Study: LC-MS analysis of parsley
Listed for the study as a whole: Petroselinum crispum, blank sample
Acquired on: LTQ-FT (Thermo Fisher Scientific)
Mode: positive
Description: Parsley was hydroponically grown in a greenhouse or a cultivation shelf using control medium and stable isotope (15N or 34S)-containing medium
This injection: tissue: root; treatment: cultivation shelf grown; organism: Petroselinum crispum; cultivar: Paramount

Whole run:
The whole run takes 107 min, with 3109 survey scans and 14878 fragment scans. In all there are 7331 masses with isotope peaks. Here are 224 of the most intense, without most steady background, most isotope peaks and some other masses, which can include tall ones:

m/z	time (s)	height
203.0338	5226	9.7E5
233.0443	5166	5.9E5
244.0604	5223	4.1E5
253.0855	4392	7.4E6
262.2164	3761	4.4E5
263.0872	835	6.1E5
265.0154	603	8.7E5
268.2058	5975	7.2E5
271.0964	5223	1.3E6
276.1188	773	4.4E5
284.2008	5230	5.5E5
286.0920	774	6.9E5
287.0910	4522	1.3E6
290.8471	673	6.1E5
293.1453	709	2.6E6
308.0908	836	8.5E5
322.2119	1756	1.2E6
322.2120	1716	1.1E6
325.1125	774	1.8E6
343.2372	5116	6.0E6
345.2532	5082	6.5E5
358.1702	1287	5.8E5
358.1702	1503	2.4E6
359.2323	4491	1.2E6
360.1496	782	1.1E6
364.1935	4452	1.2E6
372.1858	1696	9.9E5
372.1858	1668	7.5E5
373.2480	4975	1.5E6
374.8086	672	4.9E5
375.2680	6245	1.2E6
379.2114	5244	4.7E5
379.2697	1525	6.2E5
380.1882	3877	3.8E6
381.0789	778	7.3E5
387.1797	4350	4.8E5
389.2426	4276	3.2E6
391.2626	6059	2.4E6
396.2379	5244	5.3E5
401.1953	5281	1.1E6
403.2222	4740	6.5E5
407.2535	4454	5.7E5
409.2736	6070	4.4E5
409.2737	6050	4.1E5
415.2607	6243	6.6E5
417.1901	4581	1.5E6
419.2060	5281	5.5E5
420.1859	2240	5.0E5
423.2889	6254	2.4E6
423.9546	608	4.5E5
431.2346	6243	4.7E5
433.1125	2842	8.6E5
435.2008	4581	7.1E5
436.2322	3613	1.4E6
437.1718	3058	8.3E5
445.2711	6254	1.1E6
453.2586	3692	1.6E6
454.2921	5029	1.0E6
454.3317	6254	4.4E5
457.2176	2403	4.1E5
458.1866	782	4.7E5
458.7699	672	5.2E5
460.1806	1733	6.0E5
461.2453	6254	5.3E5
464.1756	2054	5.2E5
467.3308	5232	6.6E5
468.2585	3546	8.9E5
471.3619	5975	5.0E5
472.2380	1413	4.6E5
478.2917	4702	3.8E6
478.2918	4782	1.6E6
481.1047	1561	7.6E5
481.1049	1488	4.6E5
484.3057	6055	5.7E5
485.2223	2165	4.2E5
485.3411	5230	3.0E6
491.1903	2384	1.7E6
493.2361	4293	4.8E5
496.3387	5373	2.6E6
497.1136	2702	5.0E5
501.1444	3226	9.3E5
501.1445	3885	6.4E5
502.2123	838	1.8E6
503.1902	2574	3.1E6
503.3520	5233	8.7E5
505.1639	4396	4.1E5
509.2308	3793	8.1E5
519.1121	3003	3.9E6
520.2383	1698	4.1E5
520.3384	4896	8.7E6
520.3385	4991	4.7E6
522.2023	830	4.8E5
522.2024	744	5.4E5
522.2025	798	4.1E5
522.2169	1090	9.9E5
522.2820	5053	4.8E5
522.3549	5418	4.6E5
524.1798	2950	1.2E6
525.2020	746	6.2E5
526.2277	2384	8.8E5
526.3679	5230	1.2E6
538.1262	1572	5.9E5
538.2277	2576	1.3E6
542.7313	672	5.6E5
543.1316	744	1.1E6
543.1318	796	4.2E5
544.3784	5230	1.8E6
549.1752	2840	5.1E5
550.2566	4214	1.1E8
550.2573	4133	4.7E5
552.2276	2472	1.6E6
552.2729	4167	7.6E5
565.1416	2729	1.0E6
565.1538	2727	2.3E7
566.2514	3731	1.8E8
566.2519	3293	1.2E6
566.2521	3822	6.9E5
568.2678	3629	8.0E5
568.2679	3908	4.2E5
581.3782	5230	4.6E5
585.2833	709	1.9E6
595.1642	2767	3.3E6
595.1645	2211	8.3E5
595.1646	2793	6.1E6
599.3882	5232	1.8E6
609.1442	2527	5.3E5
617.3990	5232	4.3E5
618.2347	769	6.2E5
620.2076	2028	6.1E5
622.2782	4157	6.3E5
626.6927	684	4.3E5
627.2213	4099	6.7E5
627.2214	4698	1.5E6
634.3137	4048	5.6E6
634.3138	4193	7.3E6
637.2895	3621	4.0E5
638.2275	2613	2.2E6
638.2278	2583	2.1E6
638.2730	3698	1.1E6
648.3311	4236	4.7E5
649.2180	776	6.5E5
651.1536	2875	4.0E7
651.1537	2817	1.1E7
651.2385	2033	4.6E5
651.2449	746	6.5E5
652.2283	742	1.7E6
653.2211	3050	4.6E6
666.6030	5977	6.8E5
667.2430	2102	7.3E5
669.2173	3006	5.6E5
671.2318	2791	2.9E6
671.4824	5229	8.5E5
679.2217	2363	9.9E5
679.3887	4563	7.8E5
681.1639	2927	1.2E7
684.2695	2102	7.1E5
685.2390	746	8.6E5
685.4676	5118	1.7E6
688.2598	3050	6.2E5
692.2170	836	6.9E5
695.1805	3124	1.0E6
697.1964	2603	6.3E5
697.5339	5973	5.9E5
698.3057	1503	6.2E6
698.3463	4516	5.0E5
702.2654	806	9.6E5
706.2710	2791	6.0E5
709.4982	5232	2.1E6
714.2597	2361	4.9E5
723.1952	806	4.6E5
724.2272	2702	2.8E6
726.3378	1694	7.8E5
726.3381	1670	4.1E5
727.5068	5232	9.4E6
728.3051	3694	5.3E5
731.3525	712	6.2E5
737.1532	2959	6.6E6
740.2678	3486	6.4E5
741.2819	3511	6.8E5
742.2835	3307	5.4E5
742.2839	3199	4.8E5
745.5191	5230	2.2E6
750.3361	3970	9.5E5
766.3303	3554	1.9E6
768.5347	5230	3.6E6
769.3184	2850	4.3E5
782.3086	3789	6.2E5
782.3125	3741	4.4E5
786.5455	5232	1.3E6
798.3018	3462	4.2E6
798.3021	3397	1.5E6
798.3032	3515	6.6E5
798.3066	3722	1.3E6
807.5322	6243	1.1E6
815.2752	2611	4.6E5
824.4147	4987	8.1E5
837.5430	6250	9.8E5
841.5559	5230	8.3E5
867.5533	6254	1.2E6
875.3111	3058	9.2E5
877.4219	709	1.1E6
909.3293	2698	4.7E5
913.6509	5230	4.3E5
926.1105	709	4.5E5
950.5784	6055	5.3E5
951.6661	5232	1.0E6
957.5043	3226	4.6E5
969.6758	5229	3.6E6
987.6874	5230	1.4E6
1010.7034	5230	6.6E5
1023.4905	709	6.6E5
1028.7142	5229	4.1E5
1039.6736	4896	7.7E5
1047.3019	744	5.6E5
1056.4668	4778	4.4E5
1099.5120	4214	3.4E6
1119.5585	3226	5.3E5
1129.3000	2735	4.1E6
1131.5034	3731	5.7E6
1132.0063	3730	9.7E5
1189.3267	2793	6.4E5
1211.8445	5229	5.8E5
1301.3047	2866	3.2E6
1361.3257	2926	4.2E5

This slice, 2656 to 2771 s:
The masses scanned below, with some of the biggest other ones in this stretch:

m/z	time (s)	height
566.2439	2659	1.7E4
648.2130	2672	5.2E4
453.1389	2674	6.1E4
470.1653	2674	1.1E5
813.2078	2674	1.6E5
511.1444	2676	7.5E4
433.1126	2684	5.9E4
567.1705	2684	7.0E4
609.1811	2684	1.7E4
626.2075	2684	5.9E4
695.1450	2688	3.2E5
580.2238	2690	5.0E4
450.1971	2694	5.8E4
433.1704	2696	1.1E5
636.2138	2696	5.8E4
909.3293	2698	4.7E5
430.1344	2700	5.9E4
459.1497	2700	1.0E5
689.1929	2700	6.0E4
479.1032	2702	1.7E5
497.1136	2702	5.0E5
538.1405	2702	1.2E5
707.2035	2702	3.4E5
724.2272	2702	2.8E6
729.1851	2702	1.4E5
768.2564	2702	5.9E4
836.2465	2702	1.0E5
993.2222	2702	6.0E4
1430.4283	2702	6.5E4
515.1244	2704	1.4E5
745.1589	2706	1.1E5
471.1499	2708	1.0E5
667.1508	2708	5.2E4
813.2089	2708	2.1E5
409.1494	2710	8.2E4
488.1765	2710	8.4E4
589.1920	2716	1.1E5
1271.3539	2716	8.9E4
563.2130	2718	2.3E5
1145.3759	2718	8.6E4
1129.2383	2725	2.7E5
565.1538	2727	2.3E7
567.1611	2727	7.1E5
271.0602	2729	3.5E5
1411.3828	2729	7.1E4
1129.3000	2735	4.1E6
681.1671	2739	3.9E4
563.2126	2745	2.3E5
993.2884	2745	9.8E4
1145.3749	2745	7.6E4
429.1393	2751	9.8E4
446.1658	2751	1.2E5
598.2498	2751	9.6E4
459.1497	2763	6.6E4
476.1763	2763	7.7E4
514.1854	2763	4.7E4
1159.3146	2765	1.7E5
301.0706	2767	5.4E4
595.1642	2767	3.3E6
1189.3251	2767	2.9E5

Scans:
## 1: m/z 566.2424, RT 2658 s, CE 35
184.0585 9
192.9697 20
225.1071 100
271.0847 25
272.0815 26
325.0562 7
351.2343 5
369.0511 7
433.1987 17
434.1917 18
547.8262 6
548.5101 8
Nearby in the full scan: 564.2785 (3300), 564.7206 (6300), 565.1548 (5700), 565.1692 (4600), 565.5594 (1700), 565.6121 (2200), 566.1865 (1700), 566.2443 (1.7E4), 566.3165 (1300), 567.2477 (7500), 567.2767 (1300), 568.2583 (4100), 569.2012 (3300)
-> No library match. No formula scored well.

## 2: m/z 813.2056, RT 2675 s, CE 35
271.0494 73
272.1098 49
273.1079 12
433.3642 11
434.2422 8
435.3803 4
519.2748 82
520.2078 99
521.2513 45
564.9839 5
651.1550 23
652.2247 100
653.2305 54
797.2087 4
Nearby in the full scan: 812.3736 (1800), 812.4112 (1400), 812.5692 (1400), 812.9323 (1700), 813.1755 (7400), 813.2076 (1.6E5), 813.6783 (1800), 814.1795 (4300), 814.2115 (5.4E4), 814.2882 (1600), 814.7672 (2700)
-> Best ion formula, uncertain: C33H42NaO22+. Confidence 0.57.

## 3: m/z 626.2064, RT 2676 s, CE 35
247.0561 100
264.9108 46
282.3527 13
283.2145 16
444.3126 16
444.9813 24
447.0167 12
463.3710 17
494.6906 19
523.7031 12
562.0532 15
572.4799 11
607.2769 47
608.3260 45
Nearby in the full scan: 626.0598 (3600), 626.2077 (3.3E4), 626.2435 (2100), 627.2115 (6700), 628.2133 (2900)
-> Best ion formula, uncertain: C28H36NO15+. A better scan would help confirm this. Much of the strong signal is not assigned to this ion.

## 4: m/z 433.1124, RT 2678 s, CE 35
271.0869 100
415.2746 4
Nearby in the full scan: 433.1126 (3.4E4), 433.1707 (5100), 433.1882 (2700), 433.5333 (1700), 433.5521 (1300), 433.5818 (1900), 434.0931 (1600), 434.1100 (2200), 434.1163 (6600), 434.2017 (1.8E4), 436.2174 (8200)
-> Best ion formula, uncertain: C21H21O10+. A better scan would help confirm this. Much of the strong signal is not assigned to this ion.

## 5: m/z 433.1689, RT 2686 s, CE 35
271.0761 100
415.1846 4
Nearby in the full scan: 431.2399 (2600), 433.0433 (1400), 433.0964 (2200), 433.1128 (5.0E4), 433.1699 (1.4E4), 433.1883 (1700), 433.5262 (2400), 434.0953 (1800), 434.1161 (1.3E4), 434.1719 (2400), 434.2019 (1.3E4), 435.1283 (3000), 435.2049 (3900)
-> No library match. Tentative formulas, best first: C24H25N4O2S+ 0.17. The spectrum may be mixed.

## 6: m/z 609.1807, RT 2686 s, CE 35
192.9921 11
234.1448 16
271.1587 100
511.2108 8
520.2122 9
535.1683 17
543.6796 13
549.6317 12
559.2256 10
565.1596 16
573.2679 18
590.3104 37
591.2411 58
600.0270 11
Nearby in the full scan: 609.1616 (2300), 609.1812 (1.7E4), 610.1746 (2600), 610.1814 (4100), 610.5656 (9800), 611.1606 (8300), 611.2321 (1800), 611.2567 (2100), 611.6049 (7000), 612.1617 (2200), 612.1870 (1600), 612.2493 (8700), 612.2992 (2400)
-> Best ion formula, uncertain: C28H33O15+. This ion alone may not settle the call. Much of the strong signal is not assigned to this ion.

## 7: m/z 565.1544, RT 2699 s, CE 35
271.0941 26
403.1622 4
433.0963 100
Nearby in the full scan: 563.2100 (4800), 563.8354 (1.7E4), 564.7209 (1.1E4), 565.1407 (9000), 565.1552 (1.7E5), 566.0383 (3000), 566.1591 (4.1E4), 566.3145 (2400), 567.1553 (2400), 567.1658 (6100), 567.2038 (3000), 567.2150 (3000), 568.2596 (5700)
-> Best ion formula, uncertain: C26H29O14+. A better scan would help confirm this. Confidence 0.89.
Peaks: 433.0963: C17H21O13+ loss of C9H8O

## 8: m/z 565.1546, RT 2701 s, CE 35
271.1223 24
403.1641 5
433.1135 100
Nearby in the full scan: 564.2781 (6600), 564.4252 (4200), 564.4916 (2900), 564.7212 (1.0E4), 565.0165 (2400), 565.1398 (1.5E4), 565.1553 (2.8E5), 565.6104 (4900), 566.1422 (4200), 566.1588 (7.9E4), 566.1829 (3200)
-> The ion is C26H29O14+. Confidence 0.91.
Peaks: 433.1135: C21H21O10+ loss of C5H8O4

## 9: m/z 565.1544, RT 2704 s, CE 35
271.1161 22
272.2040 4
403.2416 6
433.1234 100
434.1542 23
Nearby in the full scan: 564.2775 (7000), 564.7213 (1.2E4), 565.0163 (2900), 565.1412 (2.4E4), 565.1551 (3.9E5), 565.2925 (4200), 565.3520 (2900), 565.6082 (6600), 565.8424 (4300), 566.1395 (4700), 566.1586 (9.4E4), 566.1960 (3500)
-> Best ion formula, uncertain: C26H29O14+. A better scan would help confirm this. Much of the strong signal is not assigned to this ion.

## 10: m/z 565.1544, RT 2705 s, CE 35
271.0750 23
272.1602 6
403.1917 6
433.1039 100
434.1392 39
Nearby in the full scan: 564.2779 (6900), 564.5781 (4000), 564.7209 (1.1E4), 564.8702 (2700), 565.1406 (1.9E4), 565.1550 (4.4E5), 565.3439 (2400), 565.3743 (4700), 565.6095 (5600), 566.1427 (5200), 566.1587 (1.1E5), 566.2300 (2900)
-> Best ion formula, uncertain: C26H29O14+. A better scan would help confirm this. Much of the strong signal is not assigned to this ion.

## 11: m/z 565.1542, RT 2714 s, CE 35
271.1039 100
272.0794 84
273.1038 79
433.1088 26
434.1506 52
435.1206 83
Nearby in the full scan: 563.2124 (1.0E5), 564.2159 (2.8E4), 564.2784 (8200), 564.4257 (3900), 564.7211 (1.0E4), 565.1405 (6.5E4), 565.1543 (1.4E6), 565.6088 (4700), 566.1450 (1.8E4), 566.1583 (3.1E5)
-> Best ion formula, uncertain: C26H29O14+. A better scan would help confirm this. Much of the strong signal is not assigned to this ion.

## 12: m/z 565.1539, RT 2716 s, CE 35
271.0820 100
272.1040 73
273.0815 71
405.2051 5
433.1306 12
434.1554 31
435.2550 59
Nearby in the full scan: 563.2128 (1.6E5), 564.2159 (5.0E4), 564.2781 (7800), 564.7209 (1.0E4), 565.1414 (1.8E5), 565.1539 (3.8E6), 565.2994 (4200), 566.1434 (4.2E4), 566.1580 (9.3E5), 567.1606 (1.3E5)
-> Best ion formula, uncertain: C26H29O14+. A better scan would help confirm this. Confidence 0.90.
Peaks: 434.1554: C22H26O9+•; 273.0815: C8H17O10+; 272.1040: C16H16O4+•; 271.0820: C12H15O7+

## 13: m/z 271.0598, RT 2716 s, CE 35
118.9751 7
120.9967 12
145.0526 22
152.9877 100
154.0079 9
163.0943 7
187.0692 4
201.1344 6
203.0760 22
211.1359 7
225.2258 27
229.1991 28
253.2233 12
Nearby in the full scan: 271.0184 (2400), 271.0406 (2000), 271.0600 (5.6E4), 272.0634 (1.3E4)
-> Best ion formula, uncertain: C15H11O5+. A better scan would help confirm this. Much of the strong signal is not assigned to this ion.

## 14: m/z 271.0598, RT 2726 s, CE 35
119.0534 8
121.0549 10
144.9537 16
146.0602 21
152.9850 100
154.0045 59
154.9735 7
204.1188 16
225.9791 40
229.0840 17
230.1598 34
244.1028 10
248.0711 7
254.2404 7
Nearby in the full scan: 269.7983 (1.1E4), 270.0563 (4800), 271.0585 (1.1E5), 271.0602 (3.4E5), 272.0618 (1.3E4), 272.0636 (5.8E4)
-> Best ion formula, uncertain: C15H11O5+. A better scan would help confirm this.

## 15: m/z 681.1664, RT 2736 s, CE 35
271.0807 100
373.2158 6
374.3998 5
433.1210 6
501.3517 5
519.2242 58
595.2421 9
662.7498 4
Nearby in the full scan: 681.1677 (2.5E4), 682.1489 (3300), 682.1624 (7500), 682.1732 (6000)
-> Best ion formula, uncertain: C30H33O18+. Confidence 0.64.
Peaks: 271.0807: C12H15O7+

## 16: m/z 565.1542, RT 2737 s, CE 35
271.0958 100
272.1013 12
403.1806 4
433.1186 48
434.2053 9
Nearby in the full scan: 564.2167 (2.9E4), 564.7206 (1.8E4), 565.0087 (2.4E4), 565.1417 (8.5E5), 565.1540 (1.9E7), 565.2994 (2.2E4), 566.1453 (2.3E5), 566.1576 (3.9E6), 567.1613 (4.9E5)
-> The ion is C26H29O14+. A better scan would help confirm this. Confidence 0.95.
Chance of each structure: 0.22 Apiin, O=c1cc(-c2ccc(O)cc2)oc2cc(OC3OC(CO)C(O)C(O)C3OC3OCC(O)(CO)C3O)cc(O)c12 as [M+H]+; 0.06 Pelargonidin 3-lathyroside, OCC1OC(Oc2cc3c(O)cc(O)cc3[o+]c2-c2ccc(O)cc2)C(OC2OCC(O)C(O)C2O)C(O)C1O as [M]+; 0.72 other
Peaks: 271.0958: C16H15O4+

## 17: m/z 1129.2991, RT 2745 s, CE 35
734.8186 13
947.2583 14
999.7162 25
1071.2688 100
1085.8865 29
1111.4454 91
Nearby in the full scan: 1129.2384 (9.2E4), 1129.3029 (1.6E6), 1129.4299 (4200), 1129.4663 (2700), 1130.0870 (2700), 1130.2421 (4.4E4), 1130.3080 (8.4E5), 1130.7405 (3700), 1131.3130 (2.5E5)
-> Best ion formula, uncertain: C52H57O28+. This ion alone may not settle the call. Much of the strong signal is not assigned to this ion.

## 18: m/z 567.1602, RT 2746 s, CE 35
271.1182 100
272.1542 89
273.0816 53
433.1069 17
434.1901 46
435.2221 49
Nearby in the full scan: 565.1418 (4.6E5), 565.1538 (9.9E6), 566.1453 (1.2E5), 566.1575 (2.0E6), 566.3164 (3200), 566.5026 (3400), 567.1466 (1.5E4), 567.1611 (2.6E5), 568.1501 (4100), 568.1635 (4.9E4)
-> Best ion formula, uncertain: C26H29O14+. The selected precursor is its M+2 isotope peak.

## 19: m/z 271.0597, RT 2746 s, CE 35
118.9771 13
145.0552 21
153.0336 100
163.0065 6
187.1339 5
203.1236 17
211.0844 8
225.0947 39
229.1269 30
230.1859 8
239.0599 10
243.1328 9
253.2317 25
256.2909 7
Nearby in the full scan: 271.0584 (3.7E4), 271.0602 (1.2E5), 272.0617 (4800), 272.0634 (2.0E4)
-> Best ion formula, uncertain: C15H11O5+.

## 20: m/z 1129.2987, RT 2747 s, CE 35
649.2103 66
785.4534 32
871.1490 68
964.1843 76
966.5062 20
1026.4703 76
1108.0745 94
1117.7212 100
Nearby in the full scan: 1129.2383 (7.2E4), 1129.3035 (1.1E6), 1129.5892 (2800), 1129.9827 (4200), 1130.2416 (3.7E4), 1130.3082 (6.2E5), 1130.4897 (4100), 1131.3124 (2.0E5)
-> Best ion formula, uncertain: C52H57O28+. This ion alone may not settle the call. Much of the strong signal is not assigned to this ion.

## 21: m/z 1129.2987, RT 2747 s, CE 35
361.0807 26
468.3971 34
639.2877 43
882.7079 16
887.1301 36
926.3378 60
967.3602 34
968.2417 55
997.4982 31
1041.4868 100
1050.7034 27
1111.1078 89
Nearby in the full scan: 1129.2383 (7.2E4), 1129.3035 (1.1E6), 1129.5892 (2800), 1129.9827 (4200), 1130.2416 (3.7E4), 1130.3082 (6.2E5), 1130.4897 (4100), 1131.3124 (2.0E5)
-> Best ion formula, uncertain: C52H57O28+. This ion alone may not settle the call. Much of the strong signal is not assigned to this ion.

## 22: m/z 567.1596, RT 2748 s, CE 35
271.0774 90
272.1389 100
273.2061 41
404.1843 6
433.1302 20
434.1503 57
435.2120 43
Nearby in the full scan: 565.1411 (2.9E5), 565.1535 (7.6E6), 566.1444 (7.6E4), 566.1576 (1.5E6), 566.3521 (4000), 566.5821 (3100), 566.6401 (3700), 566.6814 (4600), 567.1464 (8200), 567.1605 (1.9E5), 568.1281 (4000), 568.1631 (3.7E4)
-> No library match. Tentative formulas, best first: C27H32N2NaO6S2+ 0.11.

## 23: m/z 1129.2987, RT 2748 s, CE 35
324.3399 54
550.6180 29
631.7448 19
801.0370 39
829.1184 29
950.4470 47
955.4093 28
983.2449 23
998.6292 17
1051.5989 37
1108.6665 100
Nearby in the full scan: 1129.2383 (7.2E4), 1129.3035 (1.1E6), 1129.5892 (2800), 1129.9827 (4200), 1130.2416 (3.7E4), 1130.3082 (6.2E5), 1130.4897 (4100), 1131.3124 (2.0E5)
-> Best ion formula, uncertain: C52H57O28+. This ion alone may not settle the call. Much of the strong signal is not assigned to this ion.

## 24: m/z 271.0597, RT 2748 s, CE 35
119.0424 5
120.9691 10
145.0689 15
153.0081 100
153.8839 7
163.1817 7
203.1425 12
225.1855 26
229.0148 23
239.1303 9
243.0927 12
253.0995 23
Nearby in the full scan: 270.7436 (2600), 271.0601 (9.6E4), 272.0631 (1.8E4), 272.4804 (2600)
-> The ion is C15H11O5+. May be an in-source fragment. Much of the strong signal is not assigned to this ion.

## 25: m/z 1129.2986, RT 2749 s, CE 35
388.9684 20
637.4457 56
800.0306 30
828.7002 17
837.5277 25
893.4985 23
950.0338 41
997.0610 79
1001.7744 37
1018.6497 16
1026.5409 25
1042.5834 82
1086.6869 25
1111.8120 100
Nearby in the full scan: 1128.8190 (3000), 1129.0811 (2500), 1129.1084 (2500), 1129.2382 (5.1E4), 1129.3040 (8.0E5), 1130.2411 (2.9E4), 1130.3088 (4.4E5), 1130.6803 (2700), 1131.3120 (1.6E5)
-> Best ion formula, uncertain: C52H57O28+. This ion alone may not settle the call. Much of the strong signal is not assigned to this ion.

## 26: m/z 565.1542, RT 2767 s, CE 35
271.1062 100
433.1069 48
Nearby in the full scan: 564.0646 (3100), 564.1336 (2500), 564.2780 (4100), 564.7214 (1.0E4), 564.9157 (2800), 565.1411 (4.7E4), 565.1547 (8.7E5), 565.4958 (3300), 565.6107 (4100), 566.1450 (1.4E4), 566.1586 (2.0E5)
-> Best ion formula, uncertain: C26H29O14+. A better scan would help confirm this. Much of the strong signal is not assigned to this ion.

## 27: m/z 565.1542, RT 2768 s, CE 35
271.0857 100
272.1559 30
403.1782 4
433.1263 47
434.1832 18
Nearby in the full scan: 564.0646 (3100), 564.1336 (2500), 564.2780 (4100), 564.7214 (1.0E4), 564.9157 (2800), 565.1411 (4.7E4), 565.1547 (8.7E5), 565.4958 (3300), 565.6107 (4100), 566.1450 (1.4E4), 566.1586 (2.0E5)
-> Best ion formula, uncertain: C26H29O14+. A better scan would help confirm this. Much of the strong signal is not assigned to this ion.

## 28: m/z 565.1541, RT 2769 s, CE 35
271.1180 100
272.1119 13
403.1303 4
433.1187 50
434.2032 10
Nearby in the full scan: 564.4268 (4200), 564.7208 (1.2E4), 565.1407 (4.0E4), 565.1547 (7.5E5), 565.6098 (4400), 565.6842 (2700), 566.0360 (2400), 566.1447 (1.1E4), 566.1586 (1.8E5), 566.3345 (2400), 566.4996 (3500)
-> Best ion formula, uncertain: C26H29O14+. A better scan would help confirm this. Confidence 0.90.
Chance of each structure: 0.21 Apiin, O=c1cc(-c2ccc(O)cc2)oc2cc(OC3OC(CO)C(O)C(O)C3OC3OCC(O)(CO)C3O)cc(O)c12 as [M+H]+; 0.04 Pelargonidin 3-lathyroside, OCC1OC(Oc2cc3c(O)cc(O)cc3[o+]c2-c2ccc(O)cc2)C(OC2OCC(O)C(O)C2O)C(O)C1O as [M]+; 0.75 other
Peaks: 271.1180: C13H19O6+

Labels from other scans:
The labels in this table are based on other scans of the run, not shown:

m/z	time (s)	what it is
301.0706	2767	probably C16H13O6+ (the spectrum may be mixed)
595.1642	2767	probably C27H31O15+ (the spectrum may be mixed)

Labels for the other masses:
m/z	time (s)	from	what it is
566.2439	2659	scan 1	not assigned
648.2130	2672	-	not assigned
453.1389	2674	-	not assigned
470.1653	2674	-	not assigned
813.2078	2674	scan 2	tentatively C33H42NaO22+
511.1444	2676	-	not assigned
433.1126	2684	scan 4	tentatively C21H21O10+ (the spectrum may be mixed)
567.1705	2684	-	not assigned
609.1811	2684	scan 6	tentatively C28H33O15+ (the spectrum may be mixed)
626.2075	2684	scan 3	tentatively C28H36NO15+ (the spectrum may be mixed)
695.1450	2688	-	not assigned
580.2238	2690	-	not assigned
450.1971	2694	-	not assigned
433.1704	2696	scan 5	not assigned
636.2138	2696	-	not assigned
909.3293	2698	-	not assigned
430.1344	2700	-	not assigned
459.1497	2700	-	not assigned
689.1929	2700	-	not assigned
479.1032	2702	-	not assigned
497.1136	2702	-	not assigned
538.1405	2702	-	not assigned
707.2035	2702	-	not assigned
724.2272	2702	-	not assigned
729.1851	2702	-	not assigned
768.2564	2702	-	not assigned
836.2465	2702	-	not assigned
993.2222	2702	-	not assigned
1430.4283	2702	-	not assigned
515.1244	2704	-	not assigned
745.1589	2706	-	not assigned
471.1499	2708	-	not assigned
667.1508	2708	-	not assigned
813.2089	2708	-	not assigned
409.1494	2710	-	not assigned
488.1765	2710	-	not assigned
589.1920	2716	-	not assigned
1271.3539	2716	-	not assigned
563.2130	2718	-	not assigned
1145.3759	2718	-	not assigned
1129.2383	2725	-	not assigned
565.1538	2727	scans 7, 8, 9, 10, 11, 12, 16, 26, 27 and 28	tentatively C26H29O14+
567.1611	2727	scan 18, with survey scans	probably an isotope peak of 565.1538
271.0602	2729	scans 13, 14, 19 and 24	tentatively C15H11O5+ (the spectrum may be mixed)
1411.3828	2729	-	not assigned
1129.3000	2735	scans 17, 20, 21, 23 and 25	tentatively C52H57O28+ (the spectrum may be mixed)
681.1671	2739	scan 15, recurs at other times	tentatively C30H33O18+ (perhaps background, or a peak's tail)
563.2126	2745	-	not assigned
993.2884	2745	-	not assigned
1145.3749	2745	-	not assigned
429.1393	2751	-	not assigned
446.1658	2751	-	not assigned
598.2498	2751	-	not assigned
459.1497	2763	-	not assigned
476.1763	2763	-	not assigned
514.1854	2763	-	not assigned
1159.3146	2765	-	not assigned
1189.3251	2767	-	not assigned